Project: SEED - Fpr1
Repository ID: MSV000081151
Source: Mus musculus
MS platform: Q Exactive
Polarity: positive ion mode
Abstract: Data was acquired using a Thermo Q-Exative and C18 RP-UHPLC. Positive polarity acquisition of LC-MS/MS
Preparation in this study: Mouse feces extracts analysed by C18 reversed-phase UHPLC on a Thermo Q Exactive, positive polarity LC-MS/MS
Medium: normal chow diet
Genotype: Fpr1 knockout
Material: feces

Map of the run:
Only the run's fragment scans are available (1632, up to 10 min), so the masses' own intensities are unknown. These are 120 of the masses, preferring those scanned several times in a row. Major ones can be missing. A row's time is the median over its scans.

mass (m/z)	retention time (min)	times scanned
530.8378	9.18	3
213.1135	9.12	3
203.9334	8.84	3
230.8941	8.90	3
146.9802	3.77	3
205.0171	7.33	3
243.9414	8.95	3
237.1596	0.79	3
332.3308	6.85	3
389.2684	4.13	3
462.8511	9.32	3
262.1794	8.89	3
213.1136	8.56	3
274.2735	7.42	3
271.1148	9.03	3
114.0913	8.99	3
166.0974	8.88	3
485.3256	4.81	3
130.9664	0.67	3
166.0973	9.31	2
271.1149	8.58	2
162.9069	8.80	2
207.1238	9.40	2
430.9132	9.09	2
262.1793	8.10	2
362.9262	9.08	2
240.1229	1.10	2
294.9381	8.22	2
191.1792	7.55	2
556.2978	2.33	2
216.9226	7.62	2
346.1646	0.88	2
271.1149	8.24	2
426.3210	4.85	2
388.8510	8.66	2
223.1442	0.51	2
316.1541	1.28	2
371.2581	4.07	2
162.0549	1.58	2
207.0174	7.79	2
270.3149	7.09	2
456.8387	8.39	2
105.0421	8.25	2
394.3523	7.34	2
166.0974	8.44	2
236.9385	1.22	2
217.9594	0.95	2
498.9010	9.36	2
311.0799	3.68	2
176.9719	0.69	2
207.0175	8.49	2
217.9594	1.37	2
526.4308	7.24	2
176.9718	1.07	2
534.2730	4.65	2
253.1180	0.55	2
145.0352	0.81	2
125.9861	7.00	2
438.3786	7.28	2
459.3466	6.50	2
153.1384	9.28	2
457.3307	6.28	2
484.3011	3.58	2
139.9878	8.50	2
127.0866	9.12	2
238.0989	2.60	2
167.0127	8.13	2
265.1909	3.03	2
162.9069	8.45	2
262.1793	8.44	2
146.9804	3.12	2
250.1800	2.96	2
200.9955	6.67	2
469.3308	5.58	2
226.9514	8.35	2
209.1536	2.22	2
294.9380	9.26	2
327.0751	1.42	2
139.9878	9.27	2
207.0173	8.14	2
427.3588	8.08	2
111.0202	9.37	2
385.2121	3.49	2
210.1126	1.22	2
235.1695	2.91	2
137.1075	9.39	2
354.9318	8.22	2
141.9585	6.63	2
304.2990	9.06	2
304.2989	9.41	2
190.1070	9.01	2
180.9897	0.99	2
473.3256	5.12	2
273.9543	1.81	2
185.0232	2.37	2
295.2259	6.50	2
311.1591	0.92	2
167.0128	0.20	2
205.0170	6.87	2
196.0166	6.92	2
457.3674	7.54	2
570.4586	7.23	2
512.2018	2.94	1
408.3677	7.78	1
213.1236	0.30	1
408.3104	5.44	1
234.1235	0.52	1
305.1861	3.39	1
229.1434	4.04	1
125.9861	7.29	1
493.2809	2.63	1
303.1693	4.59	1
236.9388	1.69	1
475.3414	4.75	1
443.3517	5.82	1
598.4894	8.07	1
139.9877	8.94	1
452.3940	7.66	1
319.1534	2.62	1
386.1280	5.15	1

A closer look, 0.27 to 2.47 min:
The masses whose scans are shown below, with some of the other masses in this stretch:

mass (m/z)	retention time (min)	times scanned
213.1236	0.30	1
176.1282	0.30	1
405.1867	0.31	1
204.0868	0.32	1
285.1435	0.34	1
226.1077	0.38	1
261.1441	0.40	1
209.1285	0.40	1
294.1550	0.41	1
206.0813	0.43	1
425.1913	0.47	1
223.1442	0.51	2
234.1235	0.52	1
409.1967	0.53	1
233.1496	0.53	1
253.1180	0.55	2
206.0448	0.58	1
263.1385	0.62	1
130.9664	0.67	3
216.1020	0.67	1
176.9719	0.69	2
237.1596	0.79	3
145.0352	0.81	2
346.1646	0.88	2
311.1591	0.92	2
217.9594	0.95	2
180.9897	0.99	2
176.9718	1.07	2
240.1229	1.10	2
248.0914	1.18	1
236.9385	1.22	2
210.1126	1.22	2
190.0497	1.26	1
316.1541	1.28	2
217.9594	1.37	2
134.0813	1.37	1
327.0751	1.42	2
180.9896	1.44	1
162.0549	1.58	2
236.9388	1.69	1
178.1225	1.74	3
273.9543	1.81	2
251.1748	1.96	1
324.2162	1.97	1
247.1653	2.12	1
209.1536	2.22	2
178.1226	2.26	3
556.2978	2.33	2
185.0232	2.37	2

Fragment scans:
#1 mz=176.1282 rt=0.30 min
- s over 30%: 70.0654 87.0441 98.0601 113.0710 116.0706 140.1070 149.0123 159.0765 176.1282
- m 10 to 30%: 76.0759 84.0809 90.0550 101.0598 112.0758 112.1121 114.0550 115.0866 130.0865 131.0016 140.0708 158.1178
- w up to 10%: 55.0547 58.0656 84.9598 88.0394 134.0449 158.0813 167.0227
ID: Neutral losses: H2O to 158.1178, 2 H2O to 140.1070, C2H6O to 130.0865, CH2O2 + H2O to 112.1121. C8H18NO3+; most likely C8H17NO3 as [M+H]+. No structure assigned.
Ranked candidates for C8H17NO3 [M+H]+: 5-(2-hydroxypropylamino)pentanoic acid, CC(O)CNCCCCC(=O)O 0.24; 5-(3-hydroxypropylamino)pentanoic acid, O=C(O)CCCCNCCCO 0.04; something else 0.72

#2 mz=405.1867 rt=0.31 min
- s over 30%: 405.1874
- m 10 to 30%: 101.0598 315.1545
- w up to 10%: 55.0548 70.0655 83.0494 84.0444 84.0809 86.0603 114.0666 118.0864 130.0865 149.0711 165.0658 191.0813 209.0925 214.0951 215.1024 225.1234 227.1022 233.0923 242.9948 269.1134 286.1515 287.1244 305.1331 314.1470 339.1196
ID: Neutral losses: C6H12O6 to 225.1234. By mass alone: 118.0864 C5H12NO2+, 101.0598 C5H9O2+, 84.0809 C5H10N+, 83.0494 C5H7O+, 55.0548 C4H7+. Tentative formulas, best first: C17H29N2O9+ 0.61.

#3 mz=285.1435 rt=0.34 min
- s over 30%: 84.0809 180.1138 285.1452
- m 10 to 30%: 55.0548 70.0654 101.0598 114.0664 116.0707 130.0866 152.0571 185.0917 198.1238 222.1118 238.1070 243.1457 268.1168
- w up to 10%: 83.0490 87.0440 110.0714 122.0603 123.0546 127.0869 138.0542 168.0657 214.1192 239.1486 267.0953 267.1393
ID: Neutral losses: NH3 to 268.1168. By mass alone: 130.0866 C6H12NO2+, 101.0598 C5H9O2+, 84.0809 C5H10N+, 70.0654 C4H8N+, 55.0548 C4H7+.

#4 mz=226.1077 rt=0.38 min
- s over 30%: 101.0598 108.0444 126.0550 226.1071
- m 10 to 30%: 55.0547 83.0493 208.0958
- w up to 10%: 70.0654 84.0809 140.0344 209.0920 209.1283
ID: C11H16NO4+; most likely C11H15NO4 as [M+H]+. No structure assigned.

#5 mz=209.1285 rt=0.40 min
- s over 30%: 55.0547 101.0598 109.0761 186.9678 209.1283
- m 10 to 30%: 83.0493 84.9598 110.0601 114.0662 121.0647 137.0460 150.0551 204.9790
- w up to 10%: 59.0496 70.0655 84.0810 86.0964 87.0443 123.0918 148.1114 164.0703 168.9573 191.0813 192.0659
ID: Neutral losses: C3H9N to 150.0551. Ion formula probably C11H17N2O2+.

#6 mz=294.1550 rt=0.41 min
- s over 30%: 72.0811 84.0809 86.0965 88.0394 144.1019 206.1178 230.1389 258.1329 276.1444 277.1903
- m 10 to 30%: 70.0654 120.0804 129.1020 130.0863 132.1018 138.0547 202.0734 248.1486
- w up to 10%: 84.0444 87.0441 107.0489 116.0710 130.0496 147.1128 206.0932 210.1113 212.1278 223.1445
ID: Neutral losses: H2O to 276.1444, CH2O2 to 248.1486, CH2O2 + H2O to 230.1389, C6H10O5 to 132.1018. C12H24NO7+; most likely C12H23NO7 as [M+H]+. No structure assigned. This scan alone may not settle the call.
Ranked candidates for C12H23NO7 [M+H]+: CC(C)CC(NC(C=O)C(O)C(O)C(O)CO)C(=O)O 0.15; CC(C)CC(NCC(=O)C(O)C(O)C(O)CO)C(=O)O 0.05; something else 0.80

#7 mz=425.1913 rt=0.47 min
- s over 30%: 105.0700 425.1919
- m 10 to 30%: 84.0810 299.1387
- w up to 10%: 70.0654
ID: By mass alone: 105.0700 C8H9+, 84.0810 C5H10N+, 70.0654 C4H8N+. Tentative formulas, best first: C20H29N2O8+ 0.47.

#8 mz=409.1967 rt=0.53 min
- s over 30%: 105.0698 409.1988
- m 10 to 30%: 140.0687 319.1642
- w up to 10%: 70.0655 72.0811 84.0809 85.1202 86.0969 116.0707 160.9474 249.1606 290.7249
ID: By mass alone: 116.0707 C5H10NO2+, 105.0698 C8H9+, 86.0969 C5H12N+, 84.0809 C5H10N+, 70.0655 C4H8N+.

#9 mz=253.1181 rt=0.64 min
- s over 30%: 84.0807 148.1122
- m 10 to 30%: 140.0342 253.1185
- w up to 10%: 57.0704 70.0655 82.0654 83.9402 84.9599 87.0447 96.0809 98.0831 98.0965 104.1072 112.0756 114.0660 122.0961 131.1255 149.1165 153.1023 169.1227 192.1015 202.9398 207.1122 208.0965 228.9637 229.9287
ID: Ion formula C12H17N2O4+; adduct and structure open.

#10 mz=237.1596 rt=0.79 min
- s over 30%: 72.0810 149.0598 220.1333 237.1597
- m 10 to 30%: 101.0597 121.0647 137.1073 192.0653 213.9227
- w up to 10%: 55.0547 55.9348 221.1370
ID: C13H21N2O2+; most likely C13H20N2O2 as [M+H]+. No structure assigned.
Ranked candidates for C13H20N2O2 [M+H]+: N-(4-aminobutyl)-3-(4-hydroxyphenyl)propanimidic acid, NCCCCNC(=O)CCc1ccc(O)cc1 0.25; NCCCCNC(=O)CCc1cccc(O)c1 (in silico) 0.10; N-(4-aminobutyl)-3-(2-hydroxyphenyl)propanamide, NCCCCNC(=O)CCc1ccccc1O 0.08; something else 0.57

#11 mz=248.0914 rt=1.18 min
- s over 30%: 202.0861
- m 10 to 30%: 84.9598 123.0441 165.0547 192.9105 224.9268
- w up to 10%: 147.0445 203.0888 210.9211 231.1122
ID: Neutral losses: CH2O2 to 202.0861. C13H14NO4+; most likely C13H13NO4 as [M+H]+. No structure assigned. This scan alone may not settle the call.
Ranked candidates for C13H13NO4 [M+H]+: 2-(but-2-ynoylamino)-3-(4-hydroxyphenyl)propanoic acid, CC#CC(=O)NC(Cc1ccc(O)cc1)C(=O)O 0.36; something else 0.64

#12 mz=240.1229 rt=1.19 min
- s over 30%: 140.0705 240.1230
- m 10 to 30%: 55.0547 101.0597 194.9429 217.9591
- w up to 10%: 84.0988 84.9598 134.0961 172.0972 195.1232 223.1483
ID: Ion formula C12H18NO4+; adduct and structure open.

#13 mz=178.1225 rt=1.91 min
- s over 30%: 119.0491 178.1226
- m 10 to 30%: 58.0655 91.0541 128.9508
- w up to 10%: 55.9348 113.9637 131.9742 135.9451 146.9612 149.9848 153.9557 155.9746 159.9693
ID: Ion formula C11H16NO+; adduct and structure open.
Ranked candidates for C11H16NO [M]+: (2-formylphenyl)methyl-trimethylazanium, C[N+](C)(C)Cc1ccccc1C=O 0.28; trimethyl(phenacyl)azanium, C[N+](C)(C)CC(=O)c1ccccc1 0.17; (3-formylphenyl)methyl-trimethylazanium, C[N+](C)(C)Cc1cccc(C=O)c1 0.11; (4-formylphenyl)methyl-trimethylazanium, C[N+](C)(C)Cc1ccc(C=O)cc1 0.07; something else 0.37

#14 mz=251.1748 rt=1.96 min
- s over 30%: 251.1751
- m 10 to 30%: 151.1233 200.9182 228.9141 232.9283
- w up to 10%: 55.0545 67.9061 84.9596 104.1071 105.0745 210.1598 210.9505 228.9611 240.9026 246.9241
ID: Ion formula probably C14H23N2O2+. This scan alone may not settle the call.

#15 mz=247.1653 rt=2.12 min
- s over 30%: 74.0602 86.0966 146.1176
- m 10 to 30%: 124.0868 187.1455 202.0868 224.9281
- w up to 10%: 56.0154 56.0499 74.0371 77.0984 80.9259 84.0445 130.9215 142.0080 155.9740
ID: Ion formula C12H19N6+; adduct and structure open. This scan alone may not settle the call. Much of the strong signal is not assigned to this ion.

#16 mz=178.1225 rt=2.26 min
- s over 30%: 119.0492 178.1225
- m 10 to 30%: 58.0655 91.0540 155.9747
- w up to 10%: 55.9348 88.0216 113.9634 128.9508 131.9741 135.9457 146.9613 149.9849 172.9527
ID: Ion formula C11H16NO+; adduct and structure open.
Ranked candidates for C11H16NO [M]+: (2-formylphenyl)methyl-trimethylazanium, C[N+](C)(C)Cc1ccccc1C=O 0.28; trimethyl(phenacyl)azanium, C[N+](C)(C)CC(=O)c1ccccc1 0.17; (3-formylphenyl)methyl-trimethylazanium, C[N+](C)(C)Cc1cccc(C=O)c1 0.11; (4-formylphenyl)methyl-trimethylazanium, C[N+](C)(C)Cc1ccc(C=O)cc1 0.07; something else 0.37

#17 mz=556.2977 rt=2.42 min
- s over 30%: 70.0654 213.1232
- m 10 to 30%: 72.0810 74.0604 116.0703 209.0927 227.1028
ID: C25H42N5O9+; most likely C25H41N5O9 as [M+H]+. No structure assigned. Likely class: Polypeptides.
Ranked candidates for C25H41N5O9 [M+H]+: CC(=O)NC(C(=O)NC(C(=O)NC(C(=O)N1CCCC1C(=O)N1CCCC1C(=O)O)C(C)C)C(C)O)C(C)O (in silico) 0.20; something else 0.80

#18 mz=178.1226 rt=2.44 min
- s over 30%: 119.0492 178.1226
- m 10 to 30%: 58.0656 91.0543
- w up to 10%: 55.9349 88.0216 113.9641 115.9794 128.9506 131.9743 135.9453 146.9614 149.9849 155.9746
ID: Ion formula C11H16NO+; adduct and structure open.
Ranked candidates for C11H16NO [M]+: (2-formylphenyl)methyl-trimethylazanium, C[N+](C)(C)Cc1ccccc1C=O 0.28; trimethyl(phenacyl)azanium, C[N+](C)(C)CC(=O)c1ccccc1 0.17; (3-formylphenyl)methyl-trimethylazanium, C[N+](C)(C)Cc1cccc(C=O)c1 0.11; (4-formylphenyl)methyl-trimethylazanium, C[N+](C)(C)Cc1ccc(C=O)cc1 0.07; something else 0.37

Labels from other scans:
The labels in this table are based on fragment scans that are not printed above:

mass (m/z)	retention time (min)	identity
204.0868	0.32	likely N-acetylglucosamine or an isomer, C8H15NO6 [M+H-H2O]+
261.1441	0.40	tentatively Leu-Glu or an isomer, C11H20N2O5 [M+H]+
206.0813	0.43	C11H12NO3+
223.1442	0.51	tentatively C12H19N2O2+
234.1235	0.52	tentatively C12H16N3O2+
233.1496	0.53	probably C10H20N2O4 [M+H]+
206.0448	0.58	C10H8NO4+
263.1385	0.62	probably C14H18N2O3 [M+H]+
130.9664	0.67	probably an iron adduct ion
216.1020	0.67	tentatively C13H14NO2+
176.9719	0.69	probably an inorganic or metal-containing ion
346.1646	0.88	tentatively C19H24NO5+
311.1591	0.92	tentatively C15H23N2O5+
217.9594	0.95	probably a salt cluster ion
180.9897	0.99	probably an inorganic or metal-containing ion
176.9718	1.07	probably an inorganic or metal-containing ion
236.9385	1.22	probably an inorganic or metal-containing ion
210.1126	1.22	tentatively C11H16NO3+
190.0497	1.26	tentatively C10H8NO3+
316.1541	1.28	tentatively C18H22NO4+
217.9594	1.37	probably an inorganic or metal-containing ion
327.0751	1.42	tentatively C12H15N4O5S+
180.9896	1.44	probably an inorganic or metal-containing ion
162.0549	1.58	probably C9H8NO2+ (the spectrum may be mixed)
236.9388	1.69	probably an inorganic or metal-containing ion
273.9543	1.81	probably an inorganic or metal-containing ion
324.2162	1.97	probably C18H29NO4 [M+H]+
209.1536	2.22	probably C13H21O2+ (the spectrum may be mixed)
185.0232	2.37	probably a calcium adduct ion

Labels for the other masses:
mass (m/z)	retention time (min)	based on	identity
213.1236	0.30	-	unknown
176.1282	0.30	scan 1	probably C8H17NO3 [M+H]+
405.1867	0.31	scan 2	unknown
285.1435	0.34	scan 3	unknown
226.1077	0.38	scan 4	probably C11H15NO4 [M+H]+
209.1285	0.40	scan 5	tentatively C11H17N2O2+
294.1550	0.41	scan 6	probably C12H23NO7 [M+H]+
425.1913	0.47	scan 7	unknown
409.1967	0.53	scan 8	unknown
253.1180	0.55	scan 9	C12H17N2O4+
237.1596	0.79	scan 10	probably C13H20N2O2 [M+H]+
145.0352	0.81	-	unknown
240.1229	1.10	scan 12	C12H18NO4+
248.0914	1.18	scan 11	probably C13H13NO4 [M+H]+
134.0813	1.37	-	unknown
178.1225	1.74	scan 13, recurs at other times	C11H16NO+ (perhaps background, or a peak's tail)
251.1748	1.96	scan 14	tentatively C14H23N2O2+
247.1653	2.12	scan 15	probably C12H19N6+ (the spectrum may be mixed)
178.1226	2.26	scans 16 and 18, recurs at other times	C11H16NO+ (perhaps background, or a peak's tail)
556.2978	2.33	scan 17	probably C25H41N5O9 [M+H]+